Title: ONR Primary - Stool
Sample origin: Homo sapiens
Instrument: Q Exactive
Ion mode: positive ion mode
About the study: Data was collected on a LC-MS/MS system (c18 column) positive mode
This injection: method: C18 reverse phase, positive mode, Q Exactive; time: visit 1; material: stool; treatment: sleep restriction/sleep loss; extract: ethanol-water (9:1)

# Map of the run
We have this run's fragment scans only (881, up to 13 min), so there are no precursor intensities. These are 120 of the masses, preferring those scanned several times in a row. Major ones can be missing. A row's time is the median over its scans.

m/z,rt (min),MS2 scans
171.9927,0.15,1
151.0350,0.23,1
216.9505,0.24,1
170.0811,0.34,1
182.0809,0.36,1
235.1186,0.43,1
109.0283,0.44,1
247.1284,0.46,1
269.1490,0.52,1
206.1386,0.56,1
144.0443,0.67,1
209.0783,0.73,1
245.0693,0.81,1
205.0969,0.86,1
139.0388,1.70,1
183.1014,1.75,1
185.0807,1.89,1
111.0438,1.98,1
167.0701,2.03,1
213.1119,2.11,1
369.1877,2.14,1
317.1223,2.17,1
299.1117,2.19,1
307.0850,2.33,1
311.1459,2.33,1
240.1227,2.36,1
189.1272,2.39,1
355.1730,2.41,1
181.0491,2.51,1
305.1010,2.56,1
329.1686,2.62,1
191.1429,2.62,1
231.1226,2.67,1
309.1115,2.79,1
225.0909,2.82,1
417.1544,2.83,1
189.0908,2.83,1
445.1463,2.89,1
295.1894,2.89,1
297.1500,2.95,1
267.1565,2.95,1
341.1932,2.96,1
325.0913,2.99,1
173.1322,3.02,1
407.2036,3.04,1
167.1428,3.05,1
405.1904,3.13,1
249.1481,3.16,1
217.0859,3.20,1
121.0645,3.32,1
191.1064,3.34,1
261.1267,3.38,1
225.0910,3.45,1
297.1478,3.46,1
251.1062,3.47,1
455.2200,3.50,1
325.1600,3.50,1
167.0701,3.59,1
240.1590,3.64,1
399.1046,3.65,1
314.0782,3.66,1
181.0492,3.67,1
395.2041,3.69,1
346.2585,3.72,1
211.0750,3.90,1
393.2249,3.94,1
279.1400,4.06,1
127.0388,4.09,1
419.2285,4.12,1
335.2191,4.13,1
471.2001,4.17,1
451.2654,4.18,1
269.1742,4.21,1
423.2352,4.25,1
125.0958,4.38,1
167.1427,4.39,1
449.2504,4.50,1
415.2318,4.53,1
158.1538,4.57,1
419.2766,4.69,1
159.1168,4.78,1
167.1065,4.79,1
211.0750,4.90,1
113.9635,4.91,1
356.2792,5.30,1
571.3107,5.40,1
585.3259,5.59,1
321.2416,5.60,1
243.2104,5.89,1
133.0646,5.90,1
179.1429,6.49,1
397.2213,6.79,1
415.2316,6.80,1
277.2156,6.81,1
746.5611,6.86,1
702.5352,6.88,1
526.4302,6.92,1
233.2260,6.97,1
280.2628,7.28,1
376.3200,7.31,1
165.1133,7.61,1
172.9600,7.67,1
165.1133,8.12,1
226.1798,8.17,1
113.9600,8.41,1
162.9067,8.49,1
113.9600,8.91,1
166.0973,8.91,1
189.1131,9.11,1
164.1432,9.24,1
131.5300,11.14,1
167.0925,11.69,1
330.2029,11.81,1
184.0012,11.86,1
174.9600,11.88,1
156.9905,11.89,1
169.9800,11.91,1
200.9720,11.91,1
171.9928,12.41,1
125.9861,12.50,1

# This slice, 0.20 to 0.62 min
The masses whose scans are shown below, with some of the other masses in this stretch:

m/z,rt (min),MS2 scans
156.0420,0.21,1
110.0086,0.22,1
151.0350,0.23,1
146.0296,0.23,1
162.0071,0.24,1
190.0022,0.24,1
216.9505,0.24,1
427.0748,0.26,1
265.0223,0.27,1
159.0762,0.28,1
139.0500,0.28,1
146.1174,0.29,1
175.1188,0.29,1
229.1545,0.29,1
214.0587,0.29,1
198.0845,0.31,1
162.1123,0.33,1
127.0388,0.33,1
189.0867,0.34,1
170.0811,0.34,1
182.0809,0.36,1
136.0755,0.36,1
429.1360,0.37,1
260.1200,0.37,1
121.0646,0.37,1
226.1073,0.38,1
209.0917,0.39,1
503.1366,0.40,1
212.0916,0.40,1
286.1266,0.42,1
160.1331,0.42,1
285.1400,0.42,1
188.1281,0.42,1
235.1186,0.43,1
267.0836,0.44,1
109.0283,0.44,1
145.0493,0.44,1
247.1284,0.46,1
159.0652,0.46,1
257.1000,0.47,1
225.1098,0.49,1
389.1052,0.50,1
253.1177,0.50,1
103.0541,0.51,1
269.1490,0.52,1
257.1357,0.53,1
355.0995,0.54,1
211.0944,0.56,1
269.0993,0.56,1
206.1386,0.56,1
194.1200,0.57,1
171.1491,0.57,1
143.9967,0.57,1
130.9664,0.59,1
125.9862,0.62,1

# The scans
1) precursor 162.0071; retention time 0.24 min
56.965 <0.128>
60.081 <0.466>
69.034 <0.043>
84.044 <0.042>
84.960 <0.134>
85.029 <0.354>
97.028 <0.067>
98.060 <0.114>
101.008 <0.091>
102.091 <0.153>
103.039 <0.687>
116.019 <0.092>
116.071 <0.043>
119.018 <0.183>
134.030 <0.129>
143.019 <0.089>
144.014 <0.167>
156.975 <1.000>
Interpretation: Reads as inorganic or metal-containing ion. A better scan would help confirm this. (p = 0.78)

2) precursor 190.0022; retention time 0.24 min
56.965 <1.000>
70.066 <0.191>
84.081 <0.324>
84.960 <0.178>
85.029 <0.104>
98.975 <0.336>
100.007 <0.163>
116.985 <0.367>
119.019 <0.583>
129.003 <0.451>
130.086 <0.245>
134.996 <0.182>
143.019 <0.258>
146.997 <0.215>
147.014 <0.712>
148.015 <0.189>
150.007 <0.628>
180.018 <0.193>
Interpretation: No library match. Formula: undetermined. Precursor loses HNCO to 146.997. Fragments with one fitting formula: 85.029 C4H5O2+.

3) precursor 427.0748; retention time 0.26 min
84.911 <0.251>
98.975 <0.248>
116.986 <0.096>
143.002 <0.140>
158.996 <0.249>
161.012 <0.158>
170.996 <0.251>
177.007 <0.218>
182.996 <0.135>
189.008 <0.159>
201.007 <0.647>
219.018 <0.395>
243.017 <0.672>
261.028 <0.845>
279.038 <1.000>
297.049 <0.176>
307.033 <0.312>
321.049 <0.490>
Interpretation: Reads as metal adduct ion. (p = 0.58)

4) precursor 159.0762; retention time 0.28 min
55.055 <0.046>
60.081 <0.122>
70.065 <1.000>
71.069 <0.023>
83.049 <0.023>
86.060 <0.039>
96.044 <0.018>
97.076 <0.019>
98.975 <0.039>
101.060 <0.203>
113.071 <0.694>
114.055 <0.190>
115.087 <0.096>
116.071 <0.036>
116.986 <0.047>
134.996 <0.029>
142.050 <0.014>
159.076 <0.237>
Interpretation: The ion is C6H11N2O3+. (p = 1.00). Class: Carboxylic acids and derivatives.
Peak assignments:
m/z 55.055 C4H7+
m/z 60.081 C3H10N+ loss of C3HNO3
m/z 70.065 C4H8N+ loss of C2H3NO3
m/z 101.060 C5H9O2+ loss of CH2N2O
m/z 113.071 C5H9N2O+ loss of CH2O2
m/z 114.055 C5H8NO2+ loss of CH3NO
m/z 115.087 C5H11N2O+ loss of CO2
m/z 159.076 C6H11N2O3+ (precursor)

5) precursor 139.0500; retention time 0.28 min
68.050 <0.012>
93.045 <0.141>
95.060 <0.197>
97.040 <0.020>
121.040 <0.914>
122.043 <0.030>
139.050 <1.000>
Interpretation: C6H6N2O2, seen as [M+H]+. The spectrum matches Urocanic acid, O=C(O)C=Cc1c[nH]cn1 (MSI level 2). Belongs to Azoles.
Peak assignments:
m/z 68.050 C4H6N+ loss of C2HNO2
m/z 93.045 C5H5N2+ loss of CH2O2
m/z 95.060 C5H7N2+ loss of CO2
m/z 97.040 C4H5N2O+ loss of C2H2O
m/z 121.040 C6H5N2O+ loss of H2O
m/z 139.050 C6H7N2O2+ (precursor)

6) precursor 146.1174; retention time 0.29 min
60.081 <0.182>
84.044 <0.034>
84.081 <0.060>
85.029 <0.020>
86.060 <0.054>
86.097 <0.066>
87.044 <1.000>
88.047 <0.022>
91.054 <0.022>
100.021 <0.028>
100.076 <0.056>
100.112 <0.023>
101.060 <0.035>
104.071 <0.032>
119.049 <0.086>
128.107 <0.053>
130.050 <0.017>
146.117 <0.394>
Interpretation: The ion is C7H16NO2+. (p = 1.00).
Peak assignments:
m/z 60.081 C3H10N+ loss of C4H6O2
m/z 84.081 C5H10N+ loss of C2H6O2
m/z 86.060 C4H8NO+ loss of C3H8O
m/z 86.097 C5H12N+ loss of C2H4O2
m/z 87.044 C4H7O2+ loss of C3H9N
m/z 100.076 C5H10NO+ loss of C2H6O
m/z 128.107 C7H14NO+ loss of H2O
m/z 146.117 C7H16NO2+ (precursor)

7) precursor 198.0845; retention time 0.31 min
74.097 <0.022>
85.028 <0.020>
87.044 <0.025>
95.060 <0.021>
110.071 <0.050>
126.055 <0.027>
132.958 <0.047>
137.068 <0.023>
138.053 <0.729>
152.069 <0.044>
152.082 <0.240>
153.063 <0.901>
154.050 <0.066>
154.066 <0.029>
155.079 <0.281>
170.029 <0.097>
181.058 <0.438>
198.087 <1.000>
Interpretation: Tentative: Citrulline (C6H13N3O3, [M+Na]+), NC(=O)NCCCC(N)C(=O)O, or a close isomer. Belongs to Organic acids and derivatives > Carboxylic acids and derivatives.
Peak assignments:
m/z 137.068 C5H10N2NaO+ loss of CH3NO2
m/z 138.053 C5H9NNaO2+ loss of CH4N2O
m/z 153.063 C5H10N2NaO2+ loss of CH3NO
m/z 155.079 C5H12N2NaO2+ loss of HNCO
m/z 181.058 C6H10N2NaO3+ loss of NH3
m/z 198.087 C6H13N3NaO3+ (precursor)

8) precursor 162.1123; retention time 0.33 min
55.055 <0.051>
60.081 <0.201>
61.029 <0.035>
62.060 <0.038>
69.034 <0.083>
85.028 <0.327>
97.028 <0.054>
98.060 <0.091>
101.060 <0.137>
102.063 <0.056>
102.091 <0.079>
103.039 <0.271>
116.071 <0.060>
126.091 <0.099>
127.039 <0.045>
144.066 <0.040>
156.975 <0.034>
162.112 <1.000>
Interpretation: The ion is C7H16NO3+. (p = 0.99).
Peak assignments:
m/z 55.055 C4H7+
m/z 60.081 C3H10N+
m/z 61.029 C2H5O2+
m/z 62.060 C2H8NO+
m/z 69.034 C4H5O+
m/z 85.028 C4H5O2+
m/z 98.060 C5H8NO+
m/z 101.060 C5H9O2+ loss of C2H7NO
m/z 102.091 C5H12NO+ loss of C2H4O2
m/z 103.039 C4H7O3+ loss of C3H9N
m/z 116.071 C5H10NO2+ loss of C2H6O
m/z 126.091 C7H12NO+ loss of 2 H2O
m/z 162.112 C7H16NO3+ (precursor)

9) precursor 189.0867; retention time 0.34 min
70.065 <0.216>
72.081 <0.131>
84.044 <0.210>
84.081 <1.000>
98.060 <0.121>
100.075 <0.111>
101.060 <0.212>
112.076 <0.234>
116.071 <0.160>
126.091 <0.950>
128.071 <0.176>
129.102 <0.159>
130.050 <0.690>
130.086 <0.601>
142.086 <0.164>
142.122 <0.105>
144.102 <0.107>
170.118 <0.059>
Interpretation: Ion C7H13N2O4+, likely [M+H]+ of C7H12N2O4; structure open. (p = 0.74). Class: Carboxylic acids and derivatives.
Candidates for C7H12N2O4 [M+H]+, with the chance of each:
Aceglutamide, CC(=O)NC(CCC(N)=O)C(=O)O: 15%
other: 85%
Peak assignments:
m/z 70.065 C4H8N+
m/z 72.081 C4H10N+
m/z 84.044 C4H6NO+
m/z 84.081 C5H10N+
m/z 98.060 C5H8NO+ loss of C2H5NO3
m/z 100.075 C5H10NO+ loss of C2H3NO3
m/z 101.060 C5H9O2+ loss of C2H4N2O2
m/z 112.076 C6H10NO+ loss of CH3NO3
m/z 116.071 C5H10NO2+ loss of C2H3NO2
m/z 128.071 C6H10NO2+ loss of CH3NO2
m/z 130.050 C5H8NO3+ loss of C2H5NO
m/z 130.086 C6H12NO2+ loss of CHNO2

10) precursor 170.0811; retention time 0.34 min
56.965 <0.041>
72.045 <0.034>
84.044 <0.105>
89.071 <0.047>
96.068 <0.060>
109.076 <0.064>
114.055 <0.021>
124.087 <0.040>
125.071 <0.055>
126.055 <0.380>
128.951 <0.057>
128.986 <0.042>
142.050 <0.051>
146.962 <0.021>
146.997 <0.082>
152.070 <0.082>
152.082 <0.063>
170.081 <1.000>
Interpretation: The ion is C8H12NO3+. (p = 0.99).
Peak assignments:
m/z 72.045 C3H6NO+ loss of C5H6O2
m/z 84.044 C4H6NO+ loss of C4H6O2
m/z 114.055 C5H8NO2+ loss of C3H4O
m/z 126.055 C6H8NO2+ loss of C2H4O
m/z 142.050 C6H8NO3+ loss of C2H4
m/z 152.070 C8H10NO2+ loss of H2O
m/z 170.081 C8H12NO3+ (precursor)

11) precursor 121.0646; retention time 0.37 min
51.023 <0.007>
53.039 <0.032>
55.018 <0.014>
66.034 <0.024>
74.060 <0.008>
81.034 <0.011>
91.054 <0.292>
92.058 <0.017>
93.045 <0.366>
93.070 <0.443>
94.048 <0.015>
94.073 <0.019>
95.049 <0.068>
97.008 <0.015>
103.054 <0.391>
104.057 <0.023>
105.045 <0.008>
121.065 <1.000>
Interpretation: The ion is C8H9O+. (p = 1.00).
Peak assignments:
m/z 53.039 C4H5+ loss of C4H4O
m/z 91.054 C7H7+ loss of CH2O
m/z 93.070 C7H9+ loss of CO
m/z 95.049 C6H7O+ loss of C2H2
m/z 103.054 C8H7+ loss of H2O
m/z 121.065 C8H9O+ (precursor)

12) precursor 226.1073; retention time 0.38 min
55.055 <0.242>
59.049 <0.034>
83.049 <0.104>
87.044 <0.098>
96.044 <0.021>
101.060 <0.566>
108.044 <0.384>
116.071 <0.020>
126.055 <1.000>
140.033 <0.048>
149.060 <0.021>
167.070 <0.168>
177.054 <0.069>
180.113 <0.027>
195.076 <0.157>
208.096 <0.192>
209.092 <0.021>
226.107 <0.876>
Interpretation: Ion C11H16NO4+, likely [M+H]+ of C11H15NO4; structure open. (p = 0.84).
Peak assignments:
m/z 55.055 C4H7+
m/z 83.049 C5H7O+
m/z 87.044 C4H7O2+
m/z 101.060 C5H9O2+
m/z 108.044 C6H6NO+
m/z 126.055 C6H8NO2+
m/z 140.033 C6H6NO3+ loss of C5H10O
m/z 167.070 C9H11O3+ loss of C2H5NO
m/z 177.054 C10H9O3+
m/z 208.096 C11H14NO3+ loss of H2O
m/z 226.107 C11H16NO4+ (precursor)

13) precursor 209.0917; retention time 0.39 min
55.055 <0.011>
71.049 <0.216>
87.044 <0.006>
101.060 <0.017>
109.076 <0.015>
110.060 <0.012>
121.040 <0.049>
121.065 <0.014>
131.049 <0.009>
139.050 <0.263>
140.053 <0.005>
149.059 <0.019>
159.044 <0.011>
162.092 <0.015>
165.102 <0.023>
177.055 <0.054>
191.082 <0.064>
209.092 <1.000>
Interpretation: Ion C10H13N2O3+, likely [M+H]+ of C10H12N2O3; structure open. (p = 0.93).
Candidates for C10H12N2O3 [M+H]+, with the chance of each:
2-(butanoylamino)pyridine-3-carboxylic acid, CCCC(=O)Nc1ncccc1C(=O)O: 45%
2-(2-methylpropanoylamino)pyridine-3-carboxylic acid, CC(C)C(=O)Nc1ncccc1C(=O)O: 17%
other: 38%
Peak assignments:
m/z 55.055 C4H7+
m/z 71.049 C4H7O+
m/z 101.060 C5H9O2+
m/z 109.076 C6H9N2+
m/z 110.060 C6H8NO+ loss of C4H5NO2
m/z 121.040 C6H5N2O+ loss of C4H8O2
m/z 121.065 C8H9O+ loss of C2H4N2O2
m/z 139.050 C6H7N2O2+ loss of C4H6O
m/z 149.059 C9H9O2+ loss of CH4N2O
m/z 165.102 C9H13N2O+ loss of CO2
m/z 191.082 C10H11N2O2+ loss of H2O
m/z 209.092 C10H13N2O3+ (precursor)

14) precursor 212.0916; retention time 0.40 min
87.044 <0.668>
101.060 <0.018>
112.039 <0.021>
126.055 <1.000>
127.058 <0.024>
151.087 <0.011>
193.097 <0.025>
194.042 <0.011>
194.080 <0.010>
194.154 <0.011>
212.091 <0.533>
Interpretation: Ion C10H14NO4+, likely [M+H]+ of C10H13NO4; structure open. (p = 0.91).
Candidates for C10H13NO4 [M+H]+, with the chance of each:
4-(3-hydroxy-2-methyl-4-oxo-1-pyridinyl)butanoic acid, Cc1c(O)c(=O)ccn1CCCC(=O)O: 12%
4-[5-hydroxy-2-(hydroxymethyl)pyridin-1-ium-1-yl]butanoate, O=C([O-])CCC[n+]1cc(O)ccc1CO: 4%
other: 84%
Peak assignments:
m/z 87.044 C4H7O2+
m/z 126.055 C6H8NO2+ loss of C4H6O2
m/z 212.091 C10H14NO4+ (precursor)

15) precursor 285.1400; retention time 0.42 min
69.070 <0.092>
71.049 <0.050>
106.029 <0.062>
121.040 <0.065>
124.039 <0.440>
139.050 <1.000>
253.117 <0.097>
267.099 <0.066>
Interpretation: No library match. Formula: undetermined. Fragments with one fitting formula: 71.049 C4H7O+.

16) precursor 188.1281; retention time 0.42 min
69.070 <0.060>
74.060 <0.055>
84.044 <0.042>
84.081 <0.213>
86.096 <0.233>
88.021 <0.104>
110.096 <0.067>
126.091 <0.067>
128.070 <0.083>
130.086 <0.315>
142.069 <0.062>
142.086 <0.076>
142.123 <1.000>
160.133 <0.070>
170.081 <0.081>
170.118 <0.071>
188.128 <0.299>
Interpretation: Ion C9H18NO3+, likely [M+H]+ of C9H17NO3; structure open. (p = 0.91). Class: Carboxylic acids and derivatives.
Candidates for C9H17NO3 [M+H]+, with the chance of each:
4-methyl-2-(propanoylamino)pentanoic acid, CCC(=O)NC(CC(C)C)C(=O)O: 5%
4-methyl-2-(2-oxopropylamino)pentanoic acid, CC(=O)CNC(CC(C)C)C(=O)O: 5%
3-methyl-2-(propanoylamino)pentanoic acid, CCC(=O)NC(C(=O)O)C(C)CC (in silico): 4%
other: 86%
Peak assignments:
m/z 69.070 C5H9+
m/z 74.060 C3H8NO+
m/z 84.044 C4H6NO+
m/z 84.081 C5H10N+
m/z 86.096 C5H12N+
m/z 110.096 C7H12N+ loss of C2H6O3
m/z 126.091 C7H12NO+ loss of C2H6O2
m/z 128.070 C6H10NO2+ loss of C3H8O
m/z 130.086 C6H12NO2+ loss of C3H6O
m/z 142.086 C7H12NO2+ loss of C2H6O
m/z 142.123 C8H16NO+ loss of CH2O2
m/z 160.133 C8H18NO2+ loss of CO
m/z 170.118 C9H16NO2+ loss of H2O
m/z 188.128 C9H18NO3+ (precursor)

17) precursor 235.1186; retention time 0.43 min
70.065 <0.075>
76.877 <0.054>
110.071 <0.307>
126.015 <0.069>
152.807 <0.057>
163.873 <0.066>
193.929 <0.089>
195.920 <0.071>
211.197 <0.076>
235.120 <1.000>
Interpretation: Tentatively Cyclo(his-pro), O=C1C(Cc2cnc[nH]2)N=C(O)C2CCCN12 (C11H14N4O2, [M+H]+).

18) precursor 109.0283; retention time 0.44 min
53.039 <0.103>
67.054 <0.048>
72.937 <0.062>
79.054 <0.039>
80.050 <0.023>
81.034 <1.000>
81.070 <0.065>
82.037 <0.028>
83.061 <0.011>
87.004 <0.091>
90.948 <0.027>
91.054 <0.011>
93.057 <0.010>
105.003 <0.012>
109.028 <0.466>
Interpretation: The ion is C6H5O2+. (p = 1.00).
Candidates, with the chance of each:
5-Hydroxymethyl-2-furancarboxaldehyde, O=Cc1ccc(CO)o1 as [M+H-H2O]+: 9%
pyrylium-3-carbaldehyde, O=Cc1ccc[o+]c1 as [M]+: 4%
1,4-benzoquinone, O=C1C=CC(=O)C=C1 as [M+H]+: 4%
4-oxohexa-2,5-dienoic acid, C=CC(=O)C=CC(=O)O as [M+H-H2O]+: 4%
other: 79%
Peak assignments:
m/z 53.039 C4H5+ loss of C2O2
m/z 81.034 C5H5O+ loss of CO
m/z 109.028 C6H5O2+ (precursor)

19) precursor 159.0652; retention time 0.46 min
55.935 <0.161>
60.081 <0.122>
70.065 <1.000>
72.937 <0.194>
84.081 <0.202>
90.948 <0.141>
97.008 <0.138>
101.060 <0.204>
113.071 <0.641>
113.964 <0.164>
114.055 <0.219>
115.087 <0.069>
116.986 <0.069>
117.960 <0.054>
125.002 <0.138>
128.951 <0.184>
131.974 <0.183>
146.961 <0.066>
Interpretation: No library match. Formula: undetermined. Fragments with one fitting formula: 114.055 C5H8NO2+, 113.071 C5H9N2O+, 101.060 C5H9O2+.

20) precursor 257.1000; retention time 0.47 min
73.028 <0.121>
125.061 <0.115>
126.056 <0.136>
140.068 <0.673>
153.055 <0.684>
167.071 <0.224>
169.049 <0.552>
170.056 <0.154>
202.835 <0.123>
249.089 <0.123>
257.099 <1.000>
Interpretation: Comes out with scan 17, and together they fit one molecule, C11H14N4O2, as [M+H]+ there and [M+Na]+ here. Tentatively Cyclo(his-pro), O=C1C(Cc2cnc[nH]2)N=C(O)C2CCCN12 (C11H14N4O2, [M+Na]+). Another ion of the same compound would help confirm this. (p = 0.54).
Peak assignments:
m/z 73.028 C3H5O2+
m/z 125.061 C7H9O2+
m/z 126.056 C6H8NO2+
m/z 140.068 C5H11NNaO2+
m/z 153.055 C9H8NNa+•
m/z 167.071 C10H10NNa+•
m/z 170.056 C7H7N4Na+•
m/z 257.099 C11H14N4NaO2+ (precursor)

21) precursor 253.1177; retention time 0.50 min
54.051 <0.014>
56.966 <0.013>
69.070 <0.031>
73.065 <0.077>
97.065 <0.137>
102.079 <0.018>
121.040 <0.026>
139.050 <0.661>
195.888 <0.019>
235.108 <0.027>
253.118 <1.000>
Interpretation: Ion C12H17N2O4+, likely [M+H]+ of C12H16N2O4; structure open. (p = 0.91).
Peak assignments:
m/z 69.070 C5H9+
m/z 73.065 C4H9O+
m/z 97.065 C6H9O+
m/z 121.040 C6H5N2O+
m/z 139.050 C6H7N2O2+
m/z 235.108 C12H15N2O3+ loss of H2O
m/z 253.118 C12H17N2O4+ (precursor)

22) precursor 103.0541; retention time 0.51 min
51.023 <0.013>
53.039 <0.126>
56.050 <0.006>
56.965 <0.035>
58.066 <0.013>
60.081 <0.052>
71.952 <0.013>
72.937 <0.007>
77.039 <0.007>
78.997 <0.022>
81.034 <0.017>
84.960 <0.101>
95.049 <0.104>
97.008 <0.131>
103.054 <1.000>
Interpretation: The ion is C8H7+. A better scan would help confirm this.

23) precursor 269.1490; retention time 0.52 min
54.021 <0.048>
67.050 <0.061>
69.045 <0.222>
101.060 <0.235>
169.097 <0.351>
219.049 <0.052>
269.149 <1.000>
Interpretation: Tentative composition C13H21N2O4+. A better scan would help confirm this. (p = 0.79).
Peak assignments:
m/z 69.045 C3H5N2+
m/z 101.060 C5H9O2+
m/z 169.097 C8H13N2O2+
m/z 269.149 C13H21N2O4+ (precursor)

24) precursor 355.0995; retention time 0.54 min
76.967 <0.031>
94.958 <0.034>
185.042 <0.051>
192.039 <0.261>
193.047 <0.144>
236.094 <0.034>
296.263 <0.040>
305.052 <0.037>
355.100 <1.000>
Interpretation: [M+Na]+ of C14H20O9; a weak lead is Leonuriside A, COc1cc(O)cc(OC)c1OC1OC(CO)C(O)C(O)C1O or something close to it. (p = 0.51). Class: Organooxygen compounds.
Candidates for C14H20O9 [M+Na]+, with the chance of each:
Leonuriside A, COc1cc(O)cc(OC)c1OC1OC(CO)C(O)C(O)C1O: 16%
Koaburaside, COc1cc(OC2OC(CO)C(O)C(O)C2O)cc(OC)c1O: 10%
other: 74%
Peak assignments:
m/z 185.042 C6H10NaO5+
m/z 192.039 C8H9NaO4+•
m/z 193.047 C8H10NaO4+
m/z 355.100 C14H20NaO9+ (precursor)

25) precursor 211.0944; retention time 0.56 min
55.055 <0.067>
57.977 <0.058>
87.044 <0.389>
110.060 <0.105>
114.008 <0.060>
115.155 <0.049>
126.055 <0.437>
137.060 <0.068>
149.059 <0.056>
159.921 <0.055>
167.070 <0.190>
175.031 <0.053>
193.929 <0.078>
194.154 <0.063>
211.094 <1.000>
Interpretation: Tentative composition C9H16NaO4+. Another ion of the same compound would help confirm this.

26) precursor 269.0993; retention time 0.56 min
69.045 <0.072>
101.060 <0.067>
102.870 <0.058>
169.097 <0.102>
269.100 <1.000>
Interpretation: Tentative composition C11H18NaO6+. Another ion of the same compound would help confirm this.

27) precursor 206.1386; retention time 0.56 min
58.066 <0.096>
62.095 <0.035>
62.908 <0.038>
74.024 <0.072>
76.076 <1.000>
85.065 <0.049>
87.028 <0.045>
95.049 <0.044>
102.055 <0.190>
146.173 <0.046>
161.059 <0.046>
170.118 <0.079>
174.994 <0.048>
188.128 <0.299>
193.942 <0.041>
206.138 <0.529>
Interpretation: Putatively Dexpanthenol (C9H19NO4, [M+H]+): CC(C)(CO)C(O)C(=O)NCCCO. Class: Fatty Acyls.
Peak assignments:
m/z 58.066 C3H8N+
m/z 74.024 C2H4NO2+
m/z 76.076 C3H10NO+
m/z 85.065 C5H9O+
m/z 95.049 C6H7O+
m/z 102.055 C4H8NO2+ from *C(=O)NCCCO
m/z 170.118 C9H16NO2+ loss of 2 H2O
m/z 188.128 C9H18NO3+ loss of H2O
m/z 206.138 C9H20NO4+ (precursor)

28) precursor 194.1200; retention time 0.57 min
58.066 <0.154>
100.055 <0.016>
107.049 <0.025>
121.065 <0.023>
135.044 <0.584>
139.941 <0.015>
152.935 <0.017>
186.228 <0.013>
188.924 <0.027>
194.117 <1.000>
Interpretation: Ion C11H16NO2+, likely [M+H]+ of C11H15NO2; structure open. (p = 0.90).
Candidates for C11H15NO2 [M+H]+, with the chance of each:
Butyl 4-aminobenzoate, CCCCOC(=O)c1ccc(N)cc1: 30%
pentyl pyridine-4-carboxylate, CCCCCOC(=O)c1ccncc1: 7%
other: 63%
Peak assignments:
m/z 58.066 C3H8N+
m/z 107.049 C7H7O+ loss of C4H9NO
m/z 135.044 C8H7O2+ loss of C3H9N
m/z 194.117 C11H16NO2+ (precursor)

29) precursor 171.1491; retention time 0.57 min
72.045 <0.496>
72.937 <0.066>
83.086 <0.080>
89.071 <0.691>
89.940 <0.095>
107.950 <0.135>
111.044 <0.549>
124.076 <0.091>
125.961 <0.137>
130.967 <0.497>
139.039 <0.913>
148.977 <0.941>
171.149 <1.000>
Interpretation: The ion is C9H19N2O+. Some main peaks are unassigned, so the spectrum may be mixed.

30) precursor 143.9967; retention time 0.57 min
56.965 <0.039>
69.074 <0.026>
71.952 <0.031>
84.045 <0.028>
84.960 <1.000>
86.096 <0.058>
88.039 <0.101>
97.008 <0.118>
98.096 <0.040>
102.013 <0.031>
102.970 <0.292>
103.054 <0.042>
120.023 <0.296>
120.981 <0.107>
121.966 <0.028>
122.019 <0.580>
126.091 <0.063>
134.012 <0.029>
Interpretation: Reads as inorganic or metal-containing ion. A better scan would help confirm this. (p = 0.78)

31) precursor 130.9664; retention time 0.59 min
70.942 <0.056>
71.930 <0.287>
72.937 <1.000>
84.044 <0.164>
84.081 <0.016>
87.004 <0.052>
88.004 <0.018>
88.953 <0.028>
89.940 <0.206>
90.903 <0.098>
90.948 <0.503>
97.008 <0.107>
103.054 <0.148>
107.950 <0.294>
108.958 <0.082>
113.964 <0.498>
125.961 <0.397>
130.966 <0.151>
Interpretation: Reads as inorganic or metal-containing ion. (p = 0.80)

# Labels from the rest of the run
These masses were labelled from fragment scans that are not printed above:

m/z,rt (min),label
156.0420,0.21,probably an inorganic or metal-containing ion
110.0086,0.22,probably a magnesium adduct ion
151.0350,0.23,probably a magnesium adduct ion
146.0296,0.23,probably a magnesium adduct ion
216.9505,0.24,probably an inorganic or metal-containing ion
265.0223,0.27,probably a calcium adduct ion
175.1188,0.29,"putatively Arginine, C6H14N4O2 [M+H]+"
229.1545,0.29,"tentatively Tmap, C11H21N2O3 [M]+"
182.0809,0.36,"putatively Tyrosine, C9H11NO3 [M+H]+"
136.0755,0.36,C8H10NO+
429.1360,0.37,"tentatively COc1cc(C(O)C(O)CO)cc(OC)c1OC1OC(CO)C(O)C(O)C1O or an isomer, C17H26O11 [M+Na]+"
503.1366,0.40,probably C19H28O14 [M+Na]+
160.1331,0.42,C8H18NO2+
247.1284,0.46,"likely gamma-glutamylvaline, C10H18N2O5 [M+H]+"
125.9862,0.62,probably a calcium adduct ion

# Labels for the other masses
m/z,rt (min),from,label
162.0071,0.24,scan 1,probably an inorganic or metal-containing ion
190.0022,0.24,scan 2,unknown
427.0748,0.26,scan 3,probably a metal adduct ion
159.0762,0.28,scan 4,C6H11N2O3+
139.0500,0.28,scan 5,"putatively Urocanic acid, C6H6N2O2 [M+H]+"
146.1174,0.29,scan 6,C7H16NO2+
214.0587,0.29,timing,probably [M+K]+ of the molecule that gives 198.0845 (tentatively Citrulline or an isomer)
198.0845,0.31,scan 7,"tentatively Citrulline or an isomer, C6H13N3O3 [M+Na]+"
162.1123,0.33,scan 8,C7H16NO3+
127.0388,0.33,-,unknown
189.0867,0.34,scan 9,probably C7H12N2O4 [M+H]+
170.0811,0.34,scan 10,C8H12NO3+
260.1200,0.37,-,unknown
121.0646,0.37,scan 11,C8H9O+
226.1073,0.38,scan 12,probably C11H15NO4 [M+H]+
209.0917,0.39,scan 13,probably C10H12N2O3 [M+H]+
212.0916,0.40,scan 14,probably C10H13NO4 [M+H]+
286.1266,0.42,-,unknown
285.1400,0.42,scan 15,unknown
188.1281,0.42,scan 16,probably C9H17NO3 [M+H]+
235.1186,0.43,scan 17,"tentatively Cyclo(his-pro), C11H14N4O2 [M+H]+"
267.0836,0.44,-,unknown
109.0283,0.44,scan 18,C6H5O2+
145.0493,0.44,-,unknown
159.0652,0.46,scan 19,unknown
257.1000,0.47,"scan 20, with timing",probably [M+Na]+ of the molecule that gives 235.1186 (tentatively Cyclo(his-pro))
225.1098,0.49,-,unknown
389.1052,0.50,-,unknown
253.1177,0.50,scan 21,probably C12H16N2O4 [M+H]+
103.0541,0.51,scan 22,probably C8H7+
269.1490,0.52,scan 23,tentatively C13H21N2O4+
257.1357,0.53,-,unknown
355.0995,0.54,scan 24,"tentatively Leonuriside A or an isomer, C14H20O9 [M+Na]+"
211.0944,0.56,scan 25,tentatively C9H16NaO4+
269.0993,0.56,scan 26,tentatively C11H18NaO6+
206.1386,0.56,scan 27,"putatively Dexpanthenol, C9H19NO4 [M+H]+"
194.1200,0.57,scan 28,probably C11H15NO2 [M+H]+
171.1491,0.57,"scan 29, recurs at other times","probably C9H19N2O+ (the spectrum may be mixed) (perhaps background, or a peak's tail)"
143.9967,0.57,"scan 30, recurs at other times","probably an inorganic or metal-containing ion (perhaps background, or a peak's tail)"
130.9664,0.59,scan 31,probably an inorganic or metal-containing ion

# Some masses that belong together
- At 0.31 min, 2 masses probably come from one molecule, tentatively Citrulline or an isomer (C6H13N3O3): 198.0845 [M+Na]+ and 214.0587 [M+K]+.
- At 0.43 min, 2 masses probably come from one molecule, tentatively Cyclo(his-pro) (C11H14N4O2): 235.1186 [M+H]+ and 257.1000 [M+Na]+.